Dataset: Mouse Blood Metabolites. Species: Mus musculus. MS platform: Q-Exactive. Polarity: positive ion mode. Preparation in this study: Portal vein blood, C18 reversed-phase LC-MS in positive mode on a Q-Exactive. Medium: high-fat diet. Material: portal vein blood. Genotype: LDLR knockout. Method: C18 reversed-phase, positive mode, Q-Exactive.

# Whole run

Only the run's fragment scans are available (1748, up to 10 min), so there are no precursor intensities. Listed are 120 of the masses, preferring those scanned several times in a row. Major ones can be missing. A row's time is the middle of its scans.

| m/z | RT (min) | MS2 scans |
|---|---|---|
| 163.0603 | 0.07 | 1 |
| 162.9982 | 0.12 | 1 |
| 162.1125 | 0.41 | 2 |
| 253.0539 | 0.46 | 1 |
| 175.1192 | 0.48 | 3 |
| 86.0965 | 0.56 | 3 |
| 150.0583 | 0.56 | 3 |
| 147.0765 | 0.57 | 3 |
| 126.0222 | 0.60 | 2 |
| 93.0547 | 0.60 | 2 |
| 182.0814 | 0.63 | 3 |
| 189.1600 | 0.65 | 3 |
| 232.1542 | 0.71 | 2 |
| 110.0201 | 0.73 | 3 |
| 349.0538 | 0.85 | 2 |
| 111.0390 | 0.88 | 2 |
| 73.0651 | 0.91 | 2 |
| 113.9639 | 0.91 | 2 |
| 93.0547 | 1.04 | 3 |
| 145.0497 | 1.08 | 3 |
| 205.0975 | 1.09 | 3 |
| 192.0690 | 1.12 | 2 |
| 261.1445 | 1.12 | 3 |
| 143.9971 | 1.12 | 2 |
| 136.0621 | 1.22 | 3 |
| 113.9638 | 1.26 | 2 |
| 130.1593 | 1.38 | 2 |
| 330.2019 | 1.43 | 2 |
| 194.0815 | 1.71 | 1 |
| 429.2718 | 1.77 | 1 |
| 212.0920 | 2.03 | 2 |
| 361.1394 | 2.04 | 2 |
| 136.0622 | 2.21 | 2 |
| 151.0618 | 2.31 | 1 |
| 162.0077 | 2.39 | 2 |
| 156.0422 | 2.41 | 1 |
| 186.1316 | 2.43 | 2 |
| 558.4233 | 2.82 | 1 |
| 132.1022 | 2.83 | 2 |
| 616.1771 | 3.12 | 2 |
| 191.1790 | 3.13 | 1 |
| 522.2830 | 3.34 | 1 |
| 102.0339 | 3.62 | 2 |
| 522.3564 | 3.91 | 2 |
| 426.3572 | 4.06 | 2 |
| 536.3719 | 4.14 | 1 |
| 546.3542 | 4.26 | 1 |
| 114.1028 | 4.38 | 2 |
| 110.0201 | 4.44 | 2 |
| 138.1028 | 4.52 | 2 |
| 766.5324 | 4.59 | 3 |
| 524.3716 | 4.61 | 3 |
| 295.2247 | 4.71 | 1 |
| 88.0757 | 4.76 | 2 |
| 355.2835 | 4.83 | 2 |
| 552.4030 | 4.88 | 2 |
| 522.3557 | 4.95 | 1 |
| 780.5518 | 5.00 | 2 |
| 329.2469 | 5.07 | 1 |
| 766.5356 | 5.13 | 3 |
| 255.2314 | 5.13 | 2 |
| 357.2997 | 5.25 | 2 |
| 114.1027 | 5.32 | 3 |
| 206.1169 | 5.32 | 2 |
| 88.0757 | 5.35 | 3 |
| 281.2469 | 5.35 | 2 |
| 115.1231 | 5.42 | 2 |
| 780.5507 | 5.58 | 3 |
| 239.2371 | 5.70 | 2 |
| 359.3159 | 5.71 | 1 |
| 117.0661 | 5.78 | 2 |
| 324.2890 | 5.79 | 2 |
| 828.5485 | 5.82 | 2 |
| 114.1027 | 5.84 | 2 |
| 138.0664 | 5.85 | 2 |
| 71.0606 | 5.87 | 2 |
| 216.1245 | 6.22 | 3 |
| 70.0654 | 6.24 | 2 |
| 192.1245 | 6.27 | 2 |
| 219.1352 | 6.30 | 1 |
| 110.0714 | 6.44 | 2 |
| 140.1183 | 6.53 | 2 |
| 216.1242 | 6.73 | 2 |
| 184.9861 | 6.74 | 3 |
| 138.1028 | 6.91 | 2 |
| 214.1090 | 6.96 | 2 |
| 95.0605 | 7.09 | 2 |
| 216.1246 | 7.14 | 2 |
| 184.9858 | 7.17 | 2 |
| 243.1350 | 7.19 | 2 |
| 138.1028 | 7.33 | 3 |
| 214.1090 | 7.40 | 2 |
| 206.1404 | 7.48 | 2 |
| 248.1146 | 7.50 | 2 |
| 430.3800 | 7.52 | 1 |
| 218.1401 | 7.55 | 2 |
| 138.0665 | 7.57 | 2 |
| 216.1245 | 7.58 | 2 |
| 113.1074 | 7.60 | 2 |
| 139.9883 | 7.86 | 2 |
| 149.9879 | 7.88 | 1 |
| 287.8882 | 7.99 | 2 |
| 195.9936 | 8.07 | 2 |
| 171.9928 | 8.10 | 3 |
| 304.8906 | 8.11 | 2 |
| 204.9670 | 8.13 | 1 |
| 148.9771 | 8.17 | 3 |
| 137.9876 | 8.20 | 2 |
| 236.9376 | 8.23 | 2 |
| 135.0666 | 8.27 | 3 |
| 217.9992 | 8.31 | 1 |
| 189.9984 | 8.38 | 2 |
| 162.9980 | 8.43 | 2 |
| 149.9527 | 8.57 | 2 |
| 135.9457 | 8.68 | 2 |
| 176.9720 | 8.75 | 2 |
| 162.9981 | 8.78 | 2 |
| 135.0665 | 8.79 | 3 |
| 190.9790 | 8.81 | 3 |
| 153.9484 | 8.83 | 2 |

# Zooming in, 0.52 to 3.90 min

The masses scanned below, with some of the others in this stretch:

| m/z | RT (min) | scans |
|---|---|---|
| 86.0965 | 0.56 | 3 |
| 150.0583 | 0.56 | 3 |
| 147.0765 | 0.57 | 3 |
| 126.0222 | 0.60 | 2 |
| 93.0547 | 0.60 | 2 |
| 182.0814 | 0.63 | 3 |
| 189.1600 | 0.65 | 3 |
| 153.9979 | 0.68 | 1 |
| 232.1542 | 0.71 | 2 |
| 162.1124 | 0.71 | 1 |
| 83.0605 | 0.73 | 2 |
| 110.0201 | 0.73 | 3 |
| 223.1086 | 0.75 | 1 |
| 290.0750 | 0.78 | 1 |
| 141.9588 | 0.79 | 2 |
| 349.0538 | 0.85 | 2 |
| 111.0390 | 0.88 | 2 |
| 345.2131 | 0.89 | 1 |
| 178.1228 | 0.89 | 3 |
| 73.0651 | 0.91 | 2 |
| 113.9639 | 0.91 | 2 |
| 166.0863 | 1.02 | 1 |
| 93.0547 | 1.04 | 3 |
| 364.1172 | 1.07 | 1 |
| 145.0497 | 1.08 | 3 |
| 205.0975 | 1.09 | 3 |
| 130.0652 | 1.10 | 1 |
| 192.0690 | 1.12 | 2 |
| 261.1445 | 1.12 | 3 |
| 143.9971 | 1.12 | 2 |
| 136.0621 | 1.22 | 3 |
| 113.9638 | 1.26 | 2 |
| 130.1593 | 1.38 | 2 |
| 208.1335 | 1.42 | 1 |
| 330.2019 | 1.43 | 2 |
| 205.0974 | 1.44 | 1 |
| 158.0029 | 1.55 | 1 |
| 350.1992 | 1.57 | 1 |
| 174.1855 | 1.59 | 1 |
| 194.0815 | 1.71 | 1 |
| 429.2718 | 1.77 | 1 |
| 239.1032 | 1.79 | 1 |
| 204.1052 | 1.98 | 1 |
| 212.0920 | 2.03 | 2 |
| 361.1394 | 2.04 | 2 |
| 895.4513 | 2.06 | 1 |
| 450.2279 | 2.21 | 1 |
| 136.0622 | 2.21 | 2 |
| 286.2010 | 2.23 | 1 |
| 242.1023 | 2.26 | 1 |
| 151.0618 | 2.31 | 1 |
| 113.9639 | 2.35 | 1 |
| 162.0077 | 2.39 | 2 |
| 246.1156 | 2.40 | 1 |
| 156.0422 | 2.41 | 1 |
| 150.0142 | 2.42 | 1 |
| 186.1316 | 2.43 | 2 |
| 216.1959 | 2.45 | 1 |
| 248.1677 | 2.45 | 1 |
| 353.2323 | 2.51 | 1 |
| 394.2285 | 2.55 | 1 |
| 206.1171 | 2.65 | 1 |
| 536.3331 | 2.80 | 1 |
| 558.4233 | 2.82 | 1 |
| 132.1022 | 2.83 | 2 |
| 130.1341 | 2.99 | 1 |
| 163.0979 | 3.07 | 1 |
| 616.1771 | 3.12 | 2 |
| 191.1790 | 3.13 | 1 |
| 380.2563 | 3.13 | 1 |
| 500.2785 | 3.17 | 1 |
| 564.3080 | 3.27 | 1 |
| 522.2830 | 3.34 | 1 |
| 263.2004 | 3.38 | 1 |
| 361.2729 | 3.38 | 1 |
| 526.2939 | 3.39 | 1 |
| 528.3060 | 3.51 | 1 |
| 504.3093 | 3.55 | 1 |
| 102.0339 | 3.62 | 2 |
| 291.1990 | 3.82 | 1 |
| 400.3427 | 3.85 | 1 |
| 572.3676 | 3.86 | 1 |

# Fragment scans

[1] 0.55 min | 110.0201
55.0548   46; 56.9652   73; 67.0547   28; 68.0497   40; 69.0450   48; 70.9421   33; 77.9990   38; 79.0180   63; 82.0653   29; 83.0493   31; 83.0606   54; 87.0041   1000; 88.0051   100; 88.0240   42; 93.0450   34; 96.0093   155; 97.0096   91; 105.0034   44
Reads as inorganic or metal-containing ion. This scan alone may not settle the call. Estimated probability 0.89.

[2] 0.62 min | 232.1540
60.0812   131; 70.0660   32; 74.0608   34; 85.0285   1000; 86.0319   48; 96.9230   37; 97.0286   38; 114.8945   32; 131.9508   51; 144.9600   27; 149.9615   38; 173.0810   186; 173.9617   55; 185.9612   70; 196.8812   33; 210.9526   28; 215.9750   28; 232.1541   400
acylcarnitine; CAR 4:0; C11H21NO4; [M+H]+.
Peaks:
m/z 232.1541 C11H22NO4+ precursor
m/z 173.0810 C8H13O4+ (C3H9N lost)
m/z 85.0285 C4H5O2+ (C7H17NO2 lost)
m/z 60.0812 C3H10N+ (C8H12O4 lost)

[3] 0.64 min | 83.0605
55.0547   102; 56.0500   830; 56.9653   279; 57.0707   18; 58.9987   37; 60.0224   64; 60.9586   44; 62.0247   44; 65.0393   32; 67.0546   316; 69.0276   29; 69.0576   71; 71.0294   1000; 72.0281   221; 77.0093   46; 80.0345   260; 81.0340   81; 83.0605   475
Ion formula C4H7N2+; adduct and structure open. This scan alone may not settle the call. Much of the strong signal is not assigned to this ion.

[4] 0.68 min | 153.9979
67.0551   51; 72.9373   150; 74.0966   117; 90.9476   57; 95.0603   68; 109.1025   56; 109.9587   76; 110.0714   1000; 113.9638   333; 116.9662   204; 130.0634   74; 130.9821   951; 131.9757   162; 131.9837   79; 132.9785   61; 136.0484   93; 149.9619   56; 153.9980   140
Reads as inorganic or metal-containing ion. This scan alone may not settle the call. Estimated probability 0.78.

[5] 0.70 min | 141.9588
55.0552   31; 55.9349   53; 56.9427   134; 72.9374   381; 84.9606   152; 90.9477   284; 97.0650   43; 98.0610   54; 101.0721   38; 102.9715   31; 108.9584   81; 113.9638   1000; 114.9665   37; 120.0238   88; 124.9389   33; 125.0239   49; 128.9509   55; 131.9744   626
Reads as inorganic or metal-containing ion. Estimated probability 0.80.

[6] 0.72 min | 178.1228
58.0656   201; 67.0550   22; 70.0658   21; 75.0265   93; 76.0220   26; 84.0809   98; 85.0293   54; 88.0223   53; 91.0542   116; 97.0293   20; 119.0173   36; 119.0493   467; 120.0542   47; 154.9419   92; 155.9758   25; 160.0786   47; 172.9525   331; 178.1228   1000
Ion formula C11H16NO+; adduct and structure open. Estimated probability 0.99. Likely class: Benzene and substituted derivatives.
Peaks:
m/z 178.1228 C11H16NO+ precursor
m/z 119.0493 C8H7O+ (C3H9N lost)
m/z 91.0542 C7H7+ (C4H9NO lost)
m/z 84.0809 C5H10N+ (C6H6O lost)
m/z 70.0658 C4H8N+ (C7H8O lost)
m/z 67.0550 C5H7+ (C6H9NO lost)
m/z 58.0656 C3H8N+ (C8H8O lost)
Possible structures for C11H16NO [M]+ (probability):
(2-formylphenyl)methyl-trimethylazanium, C[N+](C)(C)Cc1ccccc1C=O 0.28
(3-formylphenyl)methyl-trimethylazanium, C[N+](C)(C)Cc1cccc(C=O)c1 0.22
trimethyl(phenacyl)azanium, C[N+](C)(C)CC(=O)c1ccccc1 0.10
none of these 0.40

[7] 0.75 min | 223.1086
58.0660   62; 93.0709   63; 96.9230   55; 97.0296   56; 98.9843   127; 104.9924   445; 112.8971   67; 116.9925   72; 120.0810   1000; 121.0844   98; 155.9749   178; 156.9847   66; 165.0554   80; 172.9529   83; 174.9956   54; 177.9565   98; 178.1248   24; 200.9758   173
Likely formula C11H14N2O3 ([M+H]+, ion C11H15N2O3+). Estimated probability 0.84. Likely class: Carboxylic acids and derivatives.
Peaks:
m/z 165.0554 C9H9O3+ (C2H6N2 lost)
m/z 120.0810 C8H10N+ (C3H5NO3 lost)
m/z 97.0296 C5H5O2+ (C6H10N2O lost)
m/z 93.0709 C7H9+ (C4H6N2O3 lost)
m/z 58.0660 C3H8N+ (C8H7NO3 lost)
Possible structures for C11H14N2O3 [M+H]+ (probability):
Glycyl-phenylalanine, NCC(=O)NC(Cc1ccccc1)C(=O)O 0.28
none of these 0.72

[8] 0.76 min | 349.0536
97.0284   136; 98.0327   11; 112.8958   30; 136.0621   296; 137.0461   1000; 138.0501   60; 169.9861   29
Tentatively Inosine-5'-monophosphate, O=c1nc[nH]c2c1ncn2C1OC(COP(=O)(O)O)C(O)C1O (C10H13N4O8P, [M+H]+). Estimated probability 0.68. Likely class: Purine nucleotides.
Peaks:
m/z 137.0461 C5H5N4O+
m/z 97.0284 C5H5O2+
Possible structures for C10H13N4O8P [M+H]+ (probability):
Inosine-5'-monophosphate, O=c1nc[nH]c2c1ncn2C1OC(COP(=O)(O)O)C(O)C1O 0.68
none of these 0.32

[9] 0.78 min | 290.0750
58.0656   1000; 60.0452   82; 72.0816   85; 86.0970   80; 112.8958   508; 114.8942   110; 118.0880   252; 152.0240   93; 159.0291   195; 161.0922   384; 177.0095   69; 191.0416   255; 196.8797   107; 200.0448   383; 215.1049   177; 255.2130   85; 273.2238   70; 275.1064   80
By mass alone: 86.0970 C5H12N+, 72.0816 C4H10N+, 60.0452 C2H6NO+, 58.0656 C3H8N+.

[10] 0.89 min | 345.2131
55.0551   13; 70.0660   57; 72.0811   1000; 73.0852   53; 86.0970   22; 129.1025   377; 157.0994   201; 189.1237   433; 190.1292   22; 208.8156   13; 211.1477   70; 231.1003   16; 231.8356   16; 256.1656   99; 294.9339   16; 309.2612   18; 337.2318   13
Likely formula C15H28N4O5 ([M+H]+, ion C15H29N4O5+). Estimated probability 0.99. Likely class: Polypeptides.
Peaks:
m/z 256.1656 C12H22N3O3+ (C3H7NO2 lost)
m/z 189.1237 C8H17N2O3+ (C7H12N2O2 lost)
m/z 129.1025 C6H13N2O+
m/z 72.0811 C4H10N+
m/z 70.0660 C4H8N+
Possible structures for C15H28N4O5 [M+H]+ (probability):
CC(NC(=O)C(NC(=O)C(NC(=O)CN)C(C)C)C(C)C)C(=O)O (in silico) 0.10
none of these 0.90

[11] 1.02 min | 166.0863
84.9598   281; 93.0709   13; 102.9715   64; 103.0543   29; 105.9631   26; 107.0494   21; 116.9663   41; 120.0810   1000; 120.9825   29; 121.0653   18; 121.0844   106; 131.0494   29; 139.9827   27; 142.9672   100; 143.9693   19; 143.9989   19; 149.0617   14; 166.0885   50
Likely formula C9H11NO2 ([M+H]+, ion C9H12NO2+). Estimated probability 0.96.
Peaks:
m/z 120.0810 C8H10N+ (CH2O2 lost)
Possible structures for C9H11NO2 [M+H]+ (probability):
Phenylalanine, NC(Cc1ccccc1)C(=O)O 0.41
none of these 0.59

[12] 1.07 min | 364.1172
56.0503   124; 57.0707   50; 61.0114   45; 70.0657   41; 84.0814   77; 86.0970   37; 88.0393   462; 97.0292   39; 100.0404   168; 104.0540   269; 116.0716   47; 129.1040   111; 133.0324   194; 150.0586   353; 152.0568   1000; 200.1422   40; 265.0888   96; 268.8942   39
By mass alone: 100.0404 C4H6NO2+, 88.0393 C3H6NO2+, 84.0814 C5H10N+, 57.0707 C4H9+, 56.0503 C3H6N+. Ranked ion formulas (unconfirmed): C13H22N3O7S+, score 0.10.

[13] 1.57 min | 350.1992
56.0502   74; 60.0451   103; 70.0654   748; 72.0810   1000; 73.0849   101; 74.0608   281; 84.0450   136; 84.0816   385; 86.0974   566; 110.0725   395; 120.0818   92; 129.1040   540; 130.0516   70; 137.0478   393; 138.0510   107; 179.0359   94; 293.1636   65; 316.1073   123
By mass alone: 120.0818 C8H10N+, 86.0974 C5H12N+, 84.0816 C5H10N+, 84.0450 C4H6NO+, 74.0608 C3H8NO+, 72.0810 C4H10N+, 70.0654 C4H8N+, 60.0451 C2H6NO+, 56.0502 C3H6N+. Ranked ion formulas (unconfirmed): C16H32NO5S+, score 0.17; C19H29ClN3O+, score 0.10.

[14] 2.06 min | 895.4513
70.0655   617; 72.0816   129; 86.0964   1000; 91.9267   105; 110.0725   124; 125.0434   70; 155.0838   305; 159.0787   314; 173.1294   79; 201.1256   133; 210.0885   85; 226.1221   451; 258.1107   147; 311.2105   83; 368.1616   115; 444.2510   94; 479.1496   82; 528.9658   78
By mass alone: 86.0964 C5H12N+, 72.0816 C4H10N+, 70.0655 C4H8N+.

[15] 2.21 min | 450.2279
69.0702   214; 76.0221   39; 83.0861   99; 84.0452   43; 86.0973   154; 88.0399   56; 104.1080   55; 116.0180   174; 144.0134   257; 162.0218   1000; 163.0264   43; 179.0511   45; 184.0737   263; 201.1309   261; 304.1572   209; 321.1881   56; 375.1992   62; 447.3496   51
Likely formula C19H35N3O7S ([M+H]+, ion C19H36N3O7S+). Estimated probability 0.93. Likely class: Carboxylic acids and derivatives.
Peaks:
m/z 201.1309 C11H21OS+
m/z 162.0218 C5H8NO3S+
m/z 104.1080 C5H14NO+
m/z 88.0399 C3H6NO2+
m/z 86.0973 C5H12N+
m/z 84.0452 C4H6NO+
m/z 83.0861 C6H11+
m/z 69.0702 C5H9+
Possible structures for C19H35N3O7S [M+H]+ (probability):
CCCCCCC(CCO)SCC(NC(=O)CCC(N)C(=O)O)C(=O)NCC(=O)O (in silico) 0.08
NC(CCC(=O)NC(CSCCCCCCCCCO)C(=O)NCC(=O)O)C(=O)O (in silico) 0.04
CCCCCCCC(CO)SCC(NC(=O)CCC(N)C(=O)O)C(=O)NCC(=O)O (in silico) 0.03
none of these 0.85

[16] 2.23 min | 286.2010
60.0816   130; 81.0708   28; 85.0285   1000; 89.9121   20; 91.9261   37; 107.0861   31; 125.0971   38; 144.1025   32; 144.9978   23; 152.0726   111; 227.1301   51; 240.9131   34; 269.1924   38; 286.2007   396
Fragments are those of a acylcarnitine. Mass fits CAR 8:1, C15H27NO4, as [M+H]+.
Peaks:
m/z 286.2007 C15H28NO4+ precursor
m/z 85.0285 C4H5O2+
m/z 60.0816 C3H10N+

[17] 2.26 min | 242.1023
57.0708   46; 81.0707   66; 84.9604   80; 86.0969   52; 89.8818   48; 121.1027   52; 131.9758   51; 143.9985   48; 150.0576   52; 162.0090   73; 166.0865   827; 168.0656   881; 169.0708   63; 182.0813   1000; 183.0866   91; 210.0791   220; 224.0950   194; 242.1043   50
Likely formula C11H15NO5 ([M+H]+, ion C11H16NO5+). Estimated probability 0.81.
Peaks:
m/z 242.1043 C11H16NO5+ precursor
m/z 182.0813 C9H12NO3+ (C2H4O2 lost)
m/z 168.0656 C8H10NO3+ (C3H6O2 lost)
m/z 166.0865 C9H12NO2+ (C2H4O3 lost)
m/z 86.0969 C5H12N+ (C6H4O5 lost)
m/z 81.0707 C6H9+ (C5H7NO5 lost)
m/z 57.0708 C4H9+ (C7H7NO5 lost)

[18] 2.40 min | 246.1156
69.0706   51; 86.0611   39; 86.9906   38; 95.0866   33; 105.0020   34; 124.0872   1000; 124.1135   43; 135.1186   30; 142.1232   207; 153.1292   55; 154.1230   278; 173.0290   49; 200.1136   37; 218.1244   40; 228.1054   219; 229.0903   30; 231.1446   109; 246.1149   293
Tentative composition C11H20NO3S+. Estimated probability 0.66.
Peaks:
m/z 246.1149 C11H20NO3S+ precursor
m/z 228.1054 C11H18NO2S+ (H2O lost)
m/z 154.1230 C9H16NO+ (C2H4O2S lost)
m/z 142.1232 C8H16NO+ (C3H4O2S lost)
m/z 124.1135 C8H14N+ (C3H6O3S lost)
m/z 69.0706 C5H9+ (C6H11NO3S lost)

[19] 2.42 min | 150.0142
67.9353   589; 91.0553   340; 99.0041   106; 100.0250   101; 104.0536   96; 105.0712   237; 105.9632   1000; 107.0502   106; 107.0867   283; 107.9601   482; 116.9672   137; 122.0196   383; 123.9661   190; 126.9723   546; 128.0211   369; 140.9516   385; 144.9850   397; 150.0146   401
Losses from the precursor: CO to 122.0196.

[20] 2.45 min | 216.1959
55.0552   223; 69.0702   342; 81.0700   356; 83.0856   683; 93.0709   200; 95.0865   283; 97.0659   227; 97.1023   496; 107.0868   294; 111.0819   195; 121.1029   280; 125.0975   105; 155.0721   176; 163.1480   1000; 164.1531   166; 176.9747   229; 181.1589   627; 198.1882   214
Ion formula C12H26NO2+; adduct and structure open. Estimated probability 1.00.
Peaks:
m/z 181.1589 C12H21O+ (H2O + NH3 lost)
m/z 163.1480 C12H19+ (2 H2O + NH3 lost)
m/z 107.0868 C8H11+
m/z 97.1023 C7H13+ (C5H13NO2 lost)
m/z 97.0659 C6H9O+
m/z 95.0865 C7H11+
m/z 93.0709 C7H9+
m/z 83.0856 C6H11+ (C6H15NO2 lost)
m/z 81.0700 C6H9+
m/z 69.0702 C5H9+ (C7H17NO2 lost)
m/z 55.0552 C4H7+ (C8H19NO2 lost)

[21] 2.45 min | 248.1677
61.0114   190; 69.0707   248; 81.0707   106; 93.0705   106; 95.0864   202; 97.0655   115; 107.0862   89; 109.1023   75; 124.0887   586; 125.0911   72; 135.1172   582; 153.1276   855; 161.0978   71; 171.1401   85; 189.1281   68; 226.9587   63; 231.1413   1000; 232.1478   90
Ion formula C12H26NO2S+; adduct and structure open. This scan alone may not settle the call. Estimated probability 0.91.
Peaks:
m/z 231.1413 C12H23O2S+ (NH3 lost)
m/z 153.1276 C10H17O+
m/z 135.1172 C10H15+
m/z 109.1023 C8H13+
m/z 107.0862 C8H11+
m/z 97.0655 C6H9O+
m/z 95.0864 C7H11+
m/z 93.0705 C7H9+
m/z 81.0707 C6H9+
m/z 69.0707 C5H9+ (C7H17NO2S lost)
m/z 61.0114 C2H5S+ (C10H21NO2 lost)

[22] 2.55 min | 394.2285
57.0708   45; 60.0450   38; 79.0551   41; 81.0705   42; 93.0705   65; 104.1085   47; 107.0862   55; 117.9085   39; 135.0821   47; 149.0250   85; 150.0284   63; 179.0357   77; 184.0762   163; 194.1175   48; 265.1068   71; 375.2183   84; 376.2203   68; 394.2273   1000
Losses from the precursor: H2O to 376.2203. By mass alone: 107.0862 C8H11+, 93.0705 C7H9+, 81.0705 C6H9+, 79.0551 C6H7+, 60.0450 C2H6NO+, 57.0708 C4H9+.

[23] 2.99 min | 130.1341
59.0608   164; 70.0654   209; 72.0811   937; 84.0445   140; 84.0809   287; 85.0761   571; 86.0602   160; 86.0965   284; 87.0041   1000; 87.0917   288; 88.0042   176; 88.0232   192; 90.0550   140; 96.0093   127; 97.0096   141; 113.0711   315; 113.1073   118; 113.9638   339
Likely formula C6H15N3 ([M+H]+, ion C6H16N3+). Estimated probability 0.96.
Peaks:
m/z 113.1073 C6H13N2+ (NH3 lost)
m/z 87.0917 C4H11N2+ (C2H5N lost)
m/z 86.0965 C5H12N+ (CH4N2 lost)
m/z 85.0761 C4H9N2+ (C2H7N lost)
m/z 84.0809 C5H10N+ (CH6N2 lost)
m/z 72.0811 C4H10N+ (C2H6N2 lost)
m/z 70.0654 C4H8N+ (C2H8N2 lost)
m/z 59.0608 C2H7N2+ (C4H9N lost)
Possible structures for C6H15N3 [M+H]+ (probability):
N=CCNCCCCN (in silico) 0.17
none of these 0.83

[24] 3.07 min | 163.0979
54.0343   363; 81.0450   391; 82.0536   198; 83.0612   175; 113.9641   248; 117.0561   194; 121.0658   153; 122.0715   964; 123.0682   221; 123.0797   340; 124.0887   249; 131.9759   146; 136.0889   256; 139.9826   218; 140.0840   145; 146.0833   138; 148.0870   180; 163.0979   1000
Ion formula C8H11N4+; adduct and structure open.

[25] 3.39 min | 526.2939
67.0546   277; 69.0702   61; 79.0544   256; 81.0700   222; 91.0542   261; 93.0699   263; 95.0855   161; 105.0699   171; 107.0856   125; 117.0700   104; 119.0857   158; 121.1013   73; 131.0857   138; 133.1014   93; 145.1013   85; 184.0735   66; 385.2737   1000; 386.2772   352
Ion formula C27H45NO7P+; adduct and structure open. Estimated probability 1.00. Likely class: Glycerophospholipids.
Peaks:
m/z 385.2737 C25H37O3+ (C2H8NO4P lost)
m/z 184.0735 C5H15NO4P+
m/z 145.1013 C11H13+
m/z 133.1014 C10H13+
m/z 131.0857 C10H11+
m/z 121.1013 C9H13+
m/z 119.0857 C9H11+
m/z 117.0700 C9H9+
m/z 107.0856 C8H11+
m/z 105.0699 C8H9+
m/z 95.0855 C7H11+
m/z 93.0699 C7H9+
m/z 91.0542 C7H7+
m/z 81.0700 C6H9+
m/z 79.0544 C6H7+
m/z 69.0702 C5H9+
m/z 67.0546 C5H7+

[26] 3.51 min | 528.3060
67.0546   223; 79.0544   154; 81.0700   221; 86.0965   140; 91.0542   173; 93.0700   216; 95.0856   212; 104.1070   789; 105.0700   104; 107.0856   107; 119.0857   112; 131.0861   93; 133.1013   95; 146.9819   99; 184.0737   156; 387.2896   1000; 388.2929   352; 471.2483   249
Ion formula C27H47NO7P+; adduct and structure open. Estimated probability 0.99. Likely class: Glycerophospholipids.
Peaks:
m/z 471.2483 C24H40O7P+ (C3H7N lost)
m/z 387.2896 C25H39O3+ (C2H8NO4P lost)
m/z 184.0737 C5H15NO4P+
m/z 133.1013 C10H13+
m/z 131.0861 C10H11+
m/z 119.0857 C9H11+
m/z 107.0856 C8H11+
m/z 105.0700 C8H9+
m/z 104.1070 C5H14NO+
m/z 95.0856 C7H11+
m/z 93.0700 C7H9+
m/z 91.0542 C7H7+
m/z 86.0965 C5H12N+
m/z 81.0700 C6H9+
m/z 79.0544 C6H7+
m/z 67.0546 C5H7+

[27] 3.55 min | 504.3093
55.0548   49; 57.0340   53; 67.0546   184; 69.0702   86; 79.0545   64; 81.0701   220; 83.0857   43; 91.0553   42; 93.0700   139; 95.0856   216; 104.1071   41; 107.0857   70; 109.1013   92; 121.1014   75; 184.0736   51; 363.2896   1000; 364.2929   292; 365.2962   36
Ion formula C25H47NO7P+; adduct and structure open. Estimated probability 1.00. Likely class: Glycerophospholipids.
Peaks:
m/z 363.2896 C23H39O3+ (C2H8NO4P lost)
m/z 184.0736 C5H15NO4P+
m/z 121.1014 C9H13+
m/z 109.1013 C8H13+
m/z 107.0857 C8H11+
m/z 104.1071 C5H14NO+
m/z 95.0856 C7H11+
m/z 93.0700 C7H9+
m/z 91.0553 C7H7+
m/z 83.0857 C6H11+
m/z 81.0701 C6H9+
m/z 79.0545 C6H7+
m/z 69.0702 C5H9+
m/z 67.0546 C5H7+
m/z 57.0340 C3H5O+
m/z 55.0548 C4H7+

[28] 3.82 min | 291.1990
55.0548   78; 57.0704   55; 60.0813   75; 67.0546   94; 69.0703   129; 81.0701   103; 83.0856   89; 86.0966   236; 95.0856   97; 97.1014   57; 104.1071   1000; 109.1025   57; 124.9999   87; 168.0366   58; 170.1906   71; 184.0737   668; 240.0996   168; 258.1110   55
By mass alone: 109.1025 C8H13+, 104.1071 C5H14NO+, 97.1014 C7H13+, 86.0966 C5H12N+, 83.0856 C6H11+, 81.0701 C6H9+, 69.0703 C5H9+, 67.0546 C5H7+, 60.0813 C3H10N+, 57.0704 C4H9+, 55.0548 C4H7+.

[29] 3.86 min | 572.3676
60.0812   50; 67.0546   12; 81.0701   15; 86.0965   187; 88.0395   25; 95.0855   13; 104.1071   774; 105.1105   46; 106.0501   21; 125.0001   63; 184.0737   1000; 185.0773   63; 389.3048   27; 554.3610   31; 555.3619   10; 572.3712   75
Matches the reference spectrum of LPC 22:4: C30H54NO7P, ion [M+H]+. Compound class: lysophosphatidylcholine.
Peaks:
m/z 572.3712 C30H55NO7P+ precursor
m/z 554.3610 C30H53NO6P+ (H2O lost)
m/z 389.3048 C25H41O3+ (C5H14NO4P lost)
m/z 184.0737 C5H15NO4P+
m/z 125.0001 C2H6O4P+
m/z 104.1071 C5H14NO+

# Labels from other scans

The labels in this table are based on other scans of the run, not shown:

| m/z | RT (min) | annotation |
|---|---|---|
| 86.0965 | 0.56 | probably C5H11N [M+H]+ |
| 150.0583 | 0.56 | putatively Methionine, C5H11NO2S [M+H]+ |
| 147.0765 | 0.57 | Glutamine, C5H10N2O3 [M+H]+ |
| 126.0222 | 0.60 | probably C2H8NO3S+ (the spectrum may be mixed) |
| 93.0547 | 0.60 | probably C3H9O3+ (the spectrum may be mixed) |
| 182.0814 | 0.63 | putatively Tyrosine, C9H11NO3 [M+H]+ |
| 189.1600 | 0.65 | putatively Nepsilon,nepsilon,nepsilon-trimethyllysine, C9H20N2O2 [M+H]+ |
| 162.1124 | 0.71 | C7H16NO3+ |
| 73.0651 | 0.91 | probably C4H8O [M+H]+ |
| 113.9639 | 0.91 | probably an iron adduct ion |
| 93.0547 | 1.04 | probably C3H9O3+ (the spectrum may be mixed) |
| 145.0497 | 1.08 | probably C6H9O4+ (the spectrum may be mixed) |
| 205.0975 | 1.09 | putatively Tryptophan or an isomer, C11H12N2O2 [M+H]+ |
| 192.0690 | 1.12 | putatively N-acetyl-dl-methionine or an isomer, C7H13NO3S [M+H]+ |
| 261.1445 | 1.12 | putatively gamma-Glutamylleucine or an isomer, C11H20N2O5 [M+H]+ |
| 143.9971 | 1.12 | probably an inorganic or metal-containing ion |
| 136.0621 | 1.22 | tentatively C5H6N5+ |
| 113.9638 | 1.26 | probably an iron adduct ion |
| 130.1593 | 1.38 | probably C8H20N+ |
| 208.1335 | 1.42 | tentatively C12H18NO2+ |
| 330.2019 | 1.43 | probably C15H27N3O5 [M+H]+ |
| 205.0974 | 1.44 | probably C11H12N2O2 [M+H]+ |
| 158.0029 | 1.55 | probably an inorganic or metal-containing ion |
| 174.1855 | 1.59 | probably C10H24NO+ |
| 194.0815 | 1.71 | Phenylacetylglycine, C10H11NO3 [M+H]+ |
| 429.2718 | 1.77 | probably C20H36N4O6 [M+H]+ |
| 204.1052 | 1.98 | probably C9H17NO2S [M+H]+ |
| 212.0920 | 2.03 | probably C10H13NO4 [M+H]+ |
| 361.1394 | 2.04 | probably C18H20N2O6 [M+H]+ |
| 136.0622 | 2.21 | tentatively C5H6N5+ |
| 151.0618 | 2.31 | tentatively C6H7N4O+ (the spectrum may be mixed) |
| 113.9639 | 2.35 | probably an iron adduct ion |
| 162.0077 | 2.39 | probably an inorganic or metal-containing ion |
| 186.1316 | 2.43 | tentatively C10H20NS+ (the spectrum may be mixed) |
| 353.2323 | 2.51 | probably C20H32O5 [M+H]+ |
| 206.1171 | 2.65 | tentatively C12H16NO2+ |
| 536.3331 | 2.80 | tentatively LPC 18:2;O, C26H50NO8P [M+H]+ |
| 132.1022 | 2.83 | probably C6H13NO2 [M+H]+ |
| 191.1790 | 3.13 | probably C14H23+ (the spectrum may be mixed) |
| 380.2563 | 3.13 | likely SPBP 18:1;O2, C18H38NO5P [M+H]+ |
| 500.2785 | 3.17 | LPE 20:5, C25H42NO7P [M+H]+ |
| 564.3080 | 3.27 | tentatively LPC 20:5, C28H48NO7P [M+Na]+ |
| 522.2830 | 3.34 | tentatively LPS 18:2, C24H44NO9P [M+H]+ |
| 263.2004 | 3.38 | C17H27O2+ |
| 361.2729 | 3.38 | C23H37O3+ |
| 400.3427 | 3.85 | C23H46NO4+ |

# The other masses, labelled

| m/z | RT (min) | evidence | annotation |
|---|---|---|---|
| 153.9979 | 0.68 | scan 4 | probably an inorganic or metal-containing ion |
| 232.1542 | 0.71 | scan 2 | CAR 4:0, C11H21NO4 [M+H]+ |
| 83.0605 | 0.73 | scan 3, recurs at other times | probably C4H7N2+ (the spectrum may be mixed) (perhaps background, or a peak's tail) |
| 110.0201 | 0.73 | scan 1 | probably an inorganic or metal-containing ion |
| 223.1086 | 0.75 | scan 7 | probably C11H14N2O3 [M+H]+ |
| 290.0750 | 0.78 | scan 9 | no label |
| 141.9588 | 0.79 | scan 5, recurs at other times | probably an inorganic or metal-containing ion (perhaps background, or a peak's tail) |
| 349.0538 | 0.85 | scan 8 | tentatively Inosine-5'-monophosphate, C10H13N4O8P [M+H]+ |
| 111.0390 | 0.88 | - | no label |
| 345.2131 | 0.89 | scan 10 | probably C15H28N4O5 [M+H]+ |
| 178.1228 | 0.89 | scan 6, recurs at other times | C11H16NO+ (perhaps background, or a peak's tail) |
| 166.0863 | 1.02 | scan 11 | probably C9H11NO2 [M+H]+ |
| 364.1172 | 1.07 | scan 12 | no label |
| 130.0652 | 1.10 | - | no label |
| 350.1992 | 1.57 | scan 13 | no label |
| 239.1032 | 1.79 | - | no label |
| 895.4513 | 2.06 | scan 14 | no label |
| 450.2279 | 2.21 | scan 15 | probably C19H35N3O7S [M+H]+ |
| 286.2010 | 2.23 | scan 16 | CAR 8:1, C15H27NO4 [M+H]+ |
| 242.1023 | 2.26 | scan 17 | probably C11H15NO5 [M+H]+ |
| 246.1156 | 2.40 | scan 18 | tentatively C11H20NO3S+ |
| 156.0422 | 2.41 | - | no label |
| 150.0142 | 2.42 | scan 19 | no label |
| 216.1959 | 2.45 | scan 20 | C12H26NO2+ |
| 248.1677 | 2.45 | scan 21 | probably C12H26NO2S+ |
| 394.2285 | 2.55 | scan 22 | no label |
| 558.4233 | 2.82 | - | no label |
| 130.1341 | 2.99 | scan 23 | probably C6H15N3 [M+H]+ |
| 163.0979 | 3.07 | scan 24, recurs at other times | probably C8H11N4+ (perhaps background, or a peak's tail) |
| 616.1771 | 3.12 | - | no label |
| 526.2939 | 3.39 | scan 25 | C27H45NO7P+ |
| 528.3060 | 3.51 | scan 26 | C27H47NO7P+ |
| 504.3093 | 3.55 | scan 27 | C25H47NO7P+ |
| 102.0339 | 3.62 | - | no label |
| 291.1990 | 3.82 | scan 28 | no label |
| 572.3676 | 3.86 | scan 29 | putatively LPC 22:4, C30H54NO7P [M+H]+ |